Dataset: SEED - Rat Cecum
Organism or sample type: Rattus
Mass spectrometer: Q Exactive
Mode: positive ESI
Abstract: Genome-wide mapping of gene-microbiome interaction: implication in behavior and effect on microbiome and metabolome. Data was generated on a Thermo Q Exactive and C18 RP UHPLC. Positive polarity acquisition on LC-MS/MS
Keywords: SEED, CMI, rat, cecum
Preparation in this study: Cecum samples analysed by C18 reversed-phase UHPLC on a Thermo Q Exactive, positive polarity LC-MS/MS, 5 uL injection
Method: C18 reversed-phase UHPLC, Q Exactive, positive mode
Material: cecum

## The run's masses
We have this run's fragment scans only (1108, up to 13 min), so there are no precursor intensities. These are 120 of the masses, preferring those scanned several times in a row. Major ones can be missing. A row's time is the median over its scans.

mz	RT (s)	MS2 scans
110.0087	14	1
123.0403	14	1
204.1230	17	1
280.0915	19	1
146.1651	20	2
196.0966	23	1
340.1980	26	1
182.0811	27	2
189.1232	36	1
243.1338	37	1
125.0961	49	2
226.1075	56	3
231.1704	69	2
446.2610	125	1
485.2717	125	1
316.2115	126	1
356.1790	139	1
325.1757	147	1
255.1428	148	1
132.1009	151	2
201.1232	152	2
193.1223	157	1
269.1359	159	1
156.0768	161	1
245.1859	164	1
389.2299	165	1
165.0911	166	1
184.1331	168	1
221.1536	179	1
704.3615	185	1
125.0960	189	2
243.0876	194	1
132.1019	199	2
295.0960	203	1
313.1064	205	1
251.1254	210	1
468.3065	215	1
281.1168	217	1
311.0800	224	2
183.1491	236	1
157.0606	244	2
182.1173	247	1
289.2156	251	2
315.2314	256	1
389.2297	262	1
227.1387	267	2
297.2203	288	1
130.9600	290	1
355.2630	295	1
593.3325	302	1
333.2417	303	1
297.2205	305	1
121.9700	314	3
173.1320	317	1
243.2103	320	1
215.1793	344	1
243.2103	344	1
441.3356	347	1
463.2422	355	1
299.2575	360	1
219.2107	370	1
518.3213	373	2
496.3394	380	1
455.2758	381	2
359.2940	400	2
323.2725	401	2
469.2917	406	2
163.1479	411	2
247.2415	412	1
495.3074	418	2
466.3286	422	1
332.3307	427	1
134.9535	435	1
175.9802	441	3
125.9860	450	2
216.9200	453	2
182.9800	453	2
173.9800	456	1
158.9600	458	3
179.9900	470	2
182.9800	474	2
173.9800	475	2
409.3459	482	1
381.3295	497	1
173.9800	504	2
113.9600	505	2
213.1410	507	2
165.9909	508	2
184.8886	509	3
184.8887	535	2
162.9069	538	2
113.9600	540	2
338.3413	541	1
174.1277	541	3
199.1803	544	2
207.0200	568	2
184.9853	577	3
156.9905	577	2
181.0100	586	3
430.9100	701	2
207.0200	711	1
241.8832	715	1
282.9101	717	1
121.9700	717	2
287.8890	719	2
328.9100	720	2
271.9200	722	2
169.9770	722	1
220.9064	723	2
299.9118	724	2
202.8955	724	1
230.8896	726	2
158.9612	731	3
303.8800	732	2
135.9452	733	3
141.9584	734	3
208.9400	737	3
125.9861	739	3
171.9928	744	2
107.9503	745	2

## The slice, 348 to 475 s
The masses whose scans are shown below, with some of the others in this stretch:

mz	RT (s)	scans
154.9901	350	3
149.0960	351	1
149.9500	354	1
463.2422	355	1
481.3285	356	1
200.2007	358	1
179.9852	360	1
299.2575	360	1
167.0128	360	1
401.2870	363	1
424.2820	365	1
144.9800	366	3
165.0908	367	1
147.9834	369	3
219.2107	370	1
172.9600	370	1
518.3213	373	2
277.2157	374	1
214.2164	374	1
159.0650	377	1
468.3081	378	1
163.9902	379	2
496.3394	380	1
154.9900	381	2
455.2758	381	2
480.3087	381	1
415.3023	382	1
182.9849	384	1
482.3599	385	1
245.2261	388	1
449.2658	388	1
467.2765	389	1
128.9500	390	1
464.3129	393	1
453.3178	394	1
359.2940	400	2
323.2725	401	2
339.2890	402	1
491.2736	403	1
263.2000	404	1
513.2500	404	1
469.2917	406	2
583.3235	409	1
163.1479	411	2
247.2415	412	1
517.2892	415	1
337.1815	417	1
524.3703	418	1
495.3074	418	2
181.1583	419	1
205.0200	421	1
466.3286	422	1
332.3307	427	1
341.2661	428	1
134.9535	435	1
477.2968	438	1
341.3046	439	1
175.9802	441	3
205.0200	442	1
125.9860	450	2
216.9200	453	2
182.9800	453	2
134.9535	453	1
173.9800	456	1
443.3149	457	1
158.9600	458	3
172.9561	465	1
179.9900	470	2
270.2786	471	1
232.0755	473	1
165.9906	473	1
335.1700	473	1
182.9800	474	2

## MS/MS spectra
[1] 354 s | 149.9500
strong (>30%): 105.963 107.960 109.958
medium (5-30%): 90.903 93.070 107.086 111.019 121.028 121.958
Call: Reads as inorganic or metal-containing ion.

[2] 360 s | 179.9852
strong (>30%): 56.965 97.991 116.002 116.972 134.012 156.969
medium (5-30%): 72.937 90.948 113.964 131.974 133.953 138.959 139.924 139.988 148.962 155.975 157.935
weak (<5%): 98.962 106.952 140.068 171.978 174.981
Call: Reads as inorganic or metal-containing ion.

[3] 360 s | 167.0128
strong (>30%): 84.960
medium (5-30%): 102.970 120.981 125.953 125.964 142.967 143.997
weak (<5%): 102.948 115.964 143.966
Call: Reads as inorganic or metal-containing ion.

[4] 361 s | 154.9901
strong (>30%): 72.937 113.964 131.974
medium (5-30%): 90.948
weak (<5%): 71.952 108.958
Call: Reads as inorganic or metal-containing ion.

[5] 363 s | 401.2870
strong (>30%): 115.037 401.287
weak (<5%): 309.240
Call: Tentative composition C20H42NaO6+.
Assigned peaks:
401.287: precursor
309.240: C17H34NaO3+ (loss of C3H8O3)
115.037: C3H8NaO3+

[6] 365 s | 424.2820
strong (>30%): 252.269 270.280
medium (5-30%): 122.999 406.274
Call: Likely formula C20H42NO6P ([M+H]+, ion C20H43NO6P+). Likely class: Glycerophospholipids.
Assigned peaks:
270.280: C17H36NO+
252.269: C17H34N+

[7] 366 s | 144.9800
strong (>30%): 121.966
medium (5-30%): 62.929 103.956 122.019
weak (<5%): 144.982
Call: Reads as inorganic or metal-containing ion. A better scan would help confirm this.

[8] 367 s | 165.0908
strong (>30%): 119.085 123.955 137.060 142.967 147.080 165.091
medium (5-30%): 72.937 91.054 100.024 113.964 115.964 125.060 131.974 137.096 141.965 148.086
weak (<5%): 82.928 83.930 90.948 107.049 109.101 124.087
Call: Likely formula C10H12O2 ([M+H]+, ion C10H13O2+).

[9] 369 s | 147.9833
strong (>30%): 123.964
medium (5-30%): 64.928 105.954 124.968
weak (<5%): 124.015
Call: Reads as inorganic or metal-containing ion.

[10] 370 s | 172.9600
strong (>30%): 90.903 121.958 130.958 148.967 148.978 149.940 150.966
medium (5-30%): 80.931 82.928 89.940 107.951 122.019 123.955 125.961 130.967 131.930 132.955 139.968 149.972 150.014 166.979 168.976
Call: Reads as inorganic or metal-containing ion.

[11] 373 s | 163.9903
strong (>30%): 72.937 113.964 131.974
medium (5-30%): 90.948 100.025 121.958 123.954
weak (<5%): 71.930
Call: Reads as inorganic or metal-containing ion.

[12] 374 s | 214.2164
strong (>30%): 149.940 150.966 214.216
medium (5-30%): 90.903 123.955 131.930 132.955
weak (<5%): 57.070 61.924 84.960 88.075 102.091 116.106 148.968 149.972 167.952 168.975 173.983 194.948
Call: Reads as inorganic or metal-containing ion.

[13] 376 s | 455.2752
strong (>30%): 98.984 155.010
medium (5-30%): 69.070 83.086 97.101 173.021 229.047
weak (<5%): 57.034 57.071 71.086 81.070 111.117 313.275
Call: Tentatively the lipid LPG O-15:1 (C21H43O8P, [M+H]+).
Assigned peaks:
229.047: C6H14O7P+
173.021: C3H10O6P+
155.010: C3H8O5P+
98.984: H4O4P+
97.101: C7H13+
83.086: C6H11+
69.070: C5H9+
57.071: C4H9+
57.034: C3H5O+

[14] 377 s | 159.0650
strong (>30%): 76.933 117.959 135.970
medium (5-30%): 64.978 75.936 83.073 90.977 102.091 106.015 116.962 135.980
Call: Reads as inorganic or metal-containing ion.

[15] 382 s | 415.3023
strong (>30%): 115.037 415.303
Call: Tentative composition C21H44NaO6+. A better scan would help confirm this.
Assigned peaks:
415.303: precursor
115.037: C3H8NaO3+

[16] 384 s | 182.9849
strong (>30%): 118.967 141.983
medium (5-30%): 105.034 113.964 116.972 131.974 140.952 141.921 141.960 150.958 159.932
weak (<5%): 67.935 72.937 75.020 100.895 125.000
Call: Reads as inorganic or metal-containing ion.

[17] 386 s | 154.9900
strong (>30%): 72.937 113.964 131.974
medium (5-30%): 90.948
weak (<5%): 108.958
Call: Reads as inorganic or metal-containing ion.

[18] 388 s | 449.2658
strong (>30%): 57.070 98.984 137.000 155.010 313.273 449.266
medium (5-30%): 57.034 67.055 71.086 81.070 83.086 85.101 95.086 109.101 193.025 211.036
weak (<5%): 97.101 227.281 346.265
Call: Tentative composition C22H42O7P+. This ion alone may not settle the call.
Assigned peaks:
449.266: precursor
313.273: C19H37O3+
211.036: C6H12O6P+
193.025: C6H10O5P+
155.010: C3H8O5P+
137.000: C3H6O4P+
109.101: C8H13+
98.984: H4O4P+
95.086: C7H11+
85.101: C6H13+
83.086: C6H11+
81.070: C6H9+
71.086: C5H11+
67.055: C5H7+
57.070: C4H9+
57.034: C3H5O+

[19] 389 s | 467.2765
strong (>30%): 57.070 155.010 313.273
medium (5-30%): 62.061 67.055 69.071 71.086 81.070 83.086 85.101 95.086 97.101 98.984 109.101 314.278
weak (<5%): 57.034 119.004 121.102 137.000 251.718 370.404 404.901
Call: Tentative composition C22H44O8P+. Likely class: Glycerophospholipids.
Assigned peaks:
313.273: C19H37O3+
155.010: C3H8O5P+
137.000: C3H6O4P+
121.102: C9H13+
109.101: C8H13+
98.984: H4O4P+
97.101: C7H13+
95.086: C7H11+
85.101: C6H13+
83.086: C6H11+
81.070: C6H9+
71.086: C5H11+
69.071: C5H9+
67.055: C5H7+
57.070: C4H9+
57.034: C3H5O+

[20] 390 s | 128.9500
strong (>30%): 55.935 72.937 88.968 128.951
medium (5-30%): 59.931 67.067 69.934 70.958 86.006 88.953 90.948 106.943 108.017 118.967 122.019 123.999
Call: Reads as inorganic or metal-containing ion.

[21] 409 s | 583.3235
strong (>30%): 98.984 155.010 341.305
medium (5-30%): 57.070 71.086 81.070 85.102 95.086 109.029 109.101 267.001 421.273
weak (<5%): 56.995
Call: Probably LPI 18:0, C27H53O12P, as [M+H-H2O]+.
Assigned peaks:
341.305: C21H41O3+
155.010: C3H8O5P+
109.101: C8H13+
109.029: C6H5O2+
98.984: H4O4P+
95.086: C7H11+
85.102: C6H13+
81.070: C6H9+
71.086: C5H11+
57.070: C4H9+

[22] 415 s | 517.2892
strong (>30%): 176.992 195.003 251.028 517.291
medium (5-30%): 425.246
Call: Tentatively the lipid LPG O-18:2 (C24H47O8P, [M+Na]+).
Assigned peaks:
517.291: precursor
425.246: C23H38O5P+
251.028: C6H13NaO7P+
195.003: C3H9NaO6P+
176.992: C3H7NaO5P+

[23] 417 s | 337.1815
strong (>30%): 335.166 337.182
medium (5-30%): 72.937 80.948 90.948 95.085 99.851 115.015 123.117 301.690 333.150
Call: Low-mass fragments fit 123.117 C9H15+, 95.085 C7H11+.

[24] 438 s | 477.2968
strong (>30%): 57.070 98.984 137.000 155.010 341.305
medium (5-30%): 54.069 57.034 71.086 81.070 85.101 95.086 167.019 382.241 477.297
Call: Tentative composition C24H46O7P+. This ion alone may not settle the call.
Assigned peaks:
477.297: precursor
341.305: C21H41O3+
155.010: C3H8O5P+
137.000: C3H6O4P+
98.984: H4O4P+
95.086: C7H11+
85.101: C6H13+
81.070: C6H9+
71.086: C5H11+
57.070: C4H9+
57.034: C3H5O+

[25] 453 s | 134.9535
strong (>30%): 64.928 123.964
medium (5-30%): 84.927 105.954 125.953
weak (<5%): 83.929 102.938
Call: Reads as inorganic or metal-containing ion.

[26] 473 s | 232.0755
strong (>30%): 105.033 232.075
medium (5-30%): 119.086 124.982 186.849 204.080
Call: The ion is C16H10NO+.
Assigned peaks:
232.075: precursor
204.080: C15H10N+ (loss of CO)
105.033: C7H5O+

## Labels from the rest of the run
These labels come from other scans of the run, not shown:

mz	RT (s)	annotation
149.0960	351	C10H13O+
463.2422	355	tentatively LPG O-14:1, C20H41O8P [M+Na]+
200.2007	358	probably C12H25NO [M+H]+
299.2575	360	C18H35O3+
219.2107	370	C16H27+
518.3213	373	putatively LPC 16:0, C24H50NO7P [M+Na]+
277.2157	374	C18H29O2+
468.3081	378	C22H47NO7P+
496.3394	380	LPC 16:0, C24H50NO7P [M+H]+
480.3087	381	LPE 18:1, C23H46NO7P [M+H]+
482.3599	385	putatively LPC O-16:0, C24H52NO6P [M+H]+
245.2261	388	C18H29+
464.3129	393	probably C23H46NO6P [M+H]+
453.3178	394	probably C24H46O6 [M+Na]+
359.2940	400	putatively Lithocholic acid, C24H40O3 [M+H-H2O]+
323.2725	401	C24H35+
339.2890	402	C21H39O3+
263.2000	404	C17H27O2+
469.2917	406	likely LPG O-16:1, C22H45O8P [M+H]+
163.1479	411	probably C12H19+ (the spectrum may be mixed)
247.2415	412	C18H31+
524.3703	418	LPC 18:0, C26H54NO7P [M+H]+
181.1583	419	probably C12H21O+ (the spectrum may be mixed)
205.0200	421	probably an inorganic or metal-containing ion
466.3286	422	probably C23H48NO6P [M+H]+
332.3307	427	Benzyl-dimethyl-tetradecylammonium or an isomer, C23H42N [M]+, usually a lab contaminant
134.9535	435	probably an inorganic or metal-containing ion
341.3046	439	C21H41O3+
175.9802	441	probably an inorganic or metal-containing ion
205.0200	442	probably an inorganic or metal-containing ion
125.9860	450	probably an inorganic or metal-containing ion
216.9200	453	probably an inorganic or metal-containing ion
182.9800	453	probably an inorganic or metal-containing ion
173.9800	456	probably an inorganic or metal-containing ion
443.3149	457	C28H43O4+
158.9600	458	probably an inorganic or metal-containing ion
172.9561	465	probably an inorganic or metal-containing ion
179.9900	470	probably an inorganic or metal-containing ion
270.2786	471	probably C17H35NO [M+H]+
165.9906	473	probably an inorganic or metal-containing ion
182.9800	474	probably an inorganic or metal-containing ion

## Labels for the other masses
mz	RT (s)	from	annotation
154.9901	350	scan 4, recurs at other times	probably an inorganic or metal-containing ion (perhaps background, or a peak's tail)
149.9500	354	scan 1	probably an inorganic or metal-containing ion
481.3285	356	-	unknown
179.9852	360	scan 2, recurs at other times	probably an inorganic or metal-containing ion (perhaps background, or a peak's tail)
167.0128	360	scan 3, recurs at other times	probably an inorganic or metal-containing ion (perhaps background, or a peak's tail)
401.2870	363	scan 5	tentatively C20H42NaO6+
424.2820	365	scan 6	probably C20H42NO6P [M+H]+
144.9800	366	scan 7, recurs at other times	probably an inorganic or metal-containing ion (perhaps background, or a peak's tail)
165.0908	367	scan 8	probably C10H12O2 [M+H]+
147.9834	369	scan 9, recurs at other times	probably an inorganic or metal-containing ion (perhaps background, or a peak's tail)
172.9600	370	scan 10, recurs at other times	probably an inorganic or metal-containing ion (perhaps background, or a peak's tail)
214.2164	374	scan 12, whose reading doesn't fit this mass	unknown
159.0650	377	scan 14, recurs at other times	probably an inorganic or metal-containing ion (perhaps background, or a peak's tail)
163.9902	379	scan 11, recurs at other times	probably an inorganic or metal-containing ion (perhaps background, or a peak's tail)
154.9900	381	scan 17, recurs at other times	probably an inorganic or metal-containing ion (perhaps background, or a peak's tail)
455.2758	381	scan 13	tentatively LPG O-15:1, C21H43O8P [M+H]+
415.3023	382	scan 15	tentatively C21H44NaO6+
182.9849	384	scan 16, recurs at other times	probably an inorganic or metal-containing ion (perhaps background, or a peak's tail)
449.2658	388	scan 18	tentatively C22H42O7P+
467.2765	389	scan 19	tentatively C22H44O8P+
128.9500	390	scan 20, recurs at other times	probably an inorganic or metal-containing ion (perhaps background, or a peak's tail)
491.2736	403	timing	probably [M+Na]+ of the molecule that gives 469.2917 (likely LPG O-16:1)
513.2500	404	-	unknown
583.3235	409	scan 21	likely LPI 18:0, C27H53O12P [M+H-H2O]+
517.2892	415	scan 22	tentatively LPG O-18:2, C24H47O8P [M+Na]+
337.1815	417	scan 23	unknown
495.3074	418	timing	probably [M+H]+ of the molecule that gives 517.2892 (tentatively LPG O-18:2)
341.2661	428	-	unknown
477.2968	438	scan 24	tentatively C24H46O7P+
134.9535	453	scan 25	probably an inorganic or metal-containing ion
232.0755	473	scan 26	C16H10NO+
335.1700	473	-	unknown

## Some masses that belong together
- At 406 s, 2 masses probably come from one molecule, likely LPG O-16:1 (C22H45O8P): 469.2917 [M+H]+ and 491.2736 [M+Na]+.
- At 415 s, 2 masses probably come from one molecule, tentatively LPG O-18:2 (C24H47O8P): 517.2892 [M+Na]+ and 495.3074 [M+H]+.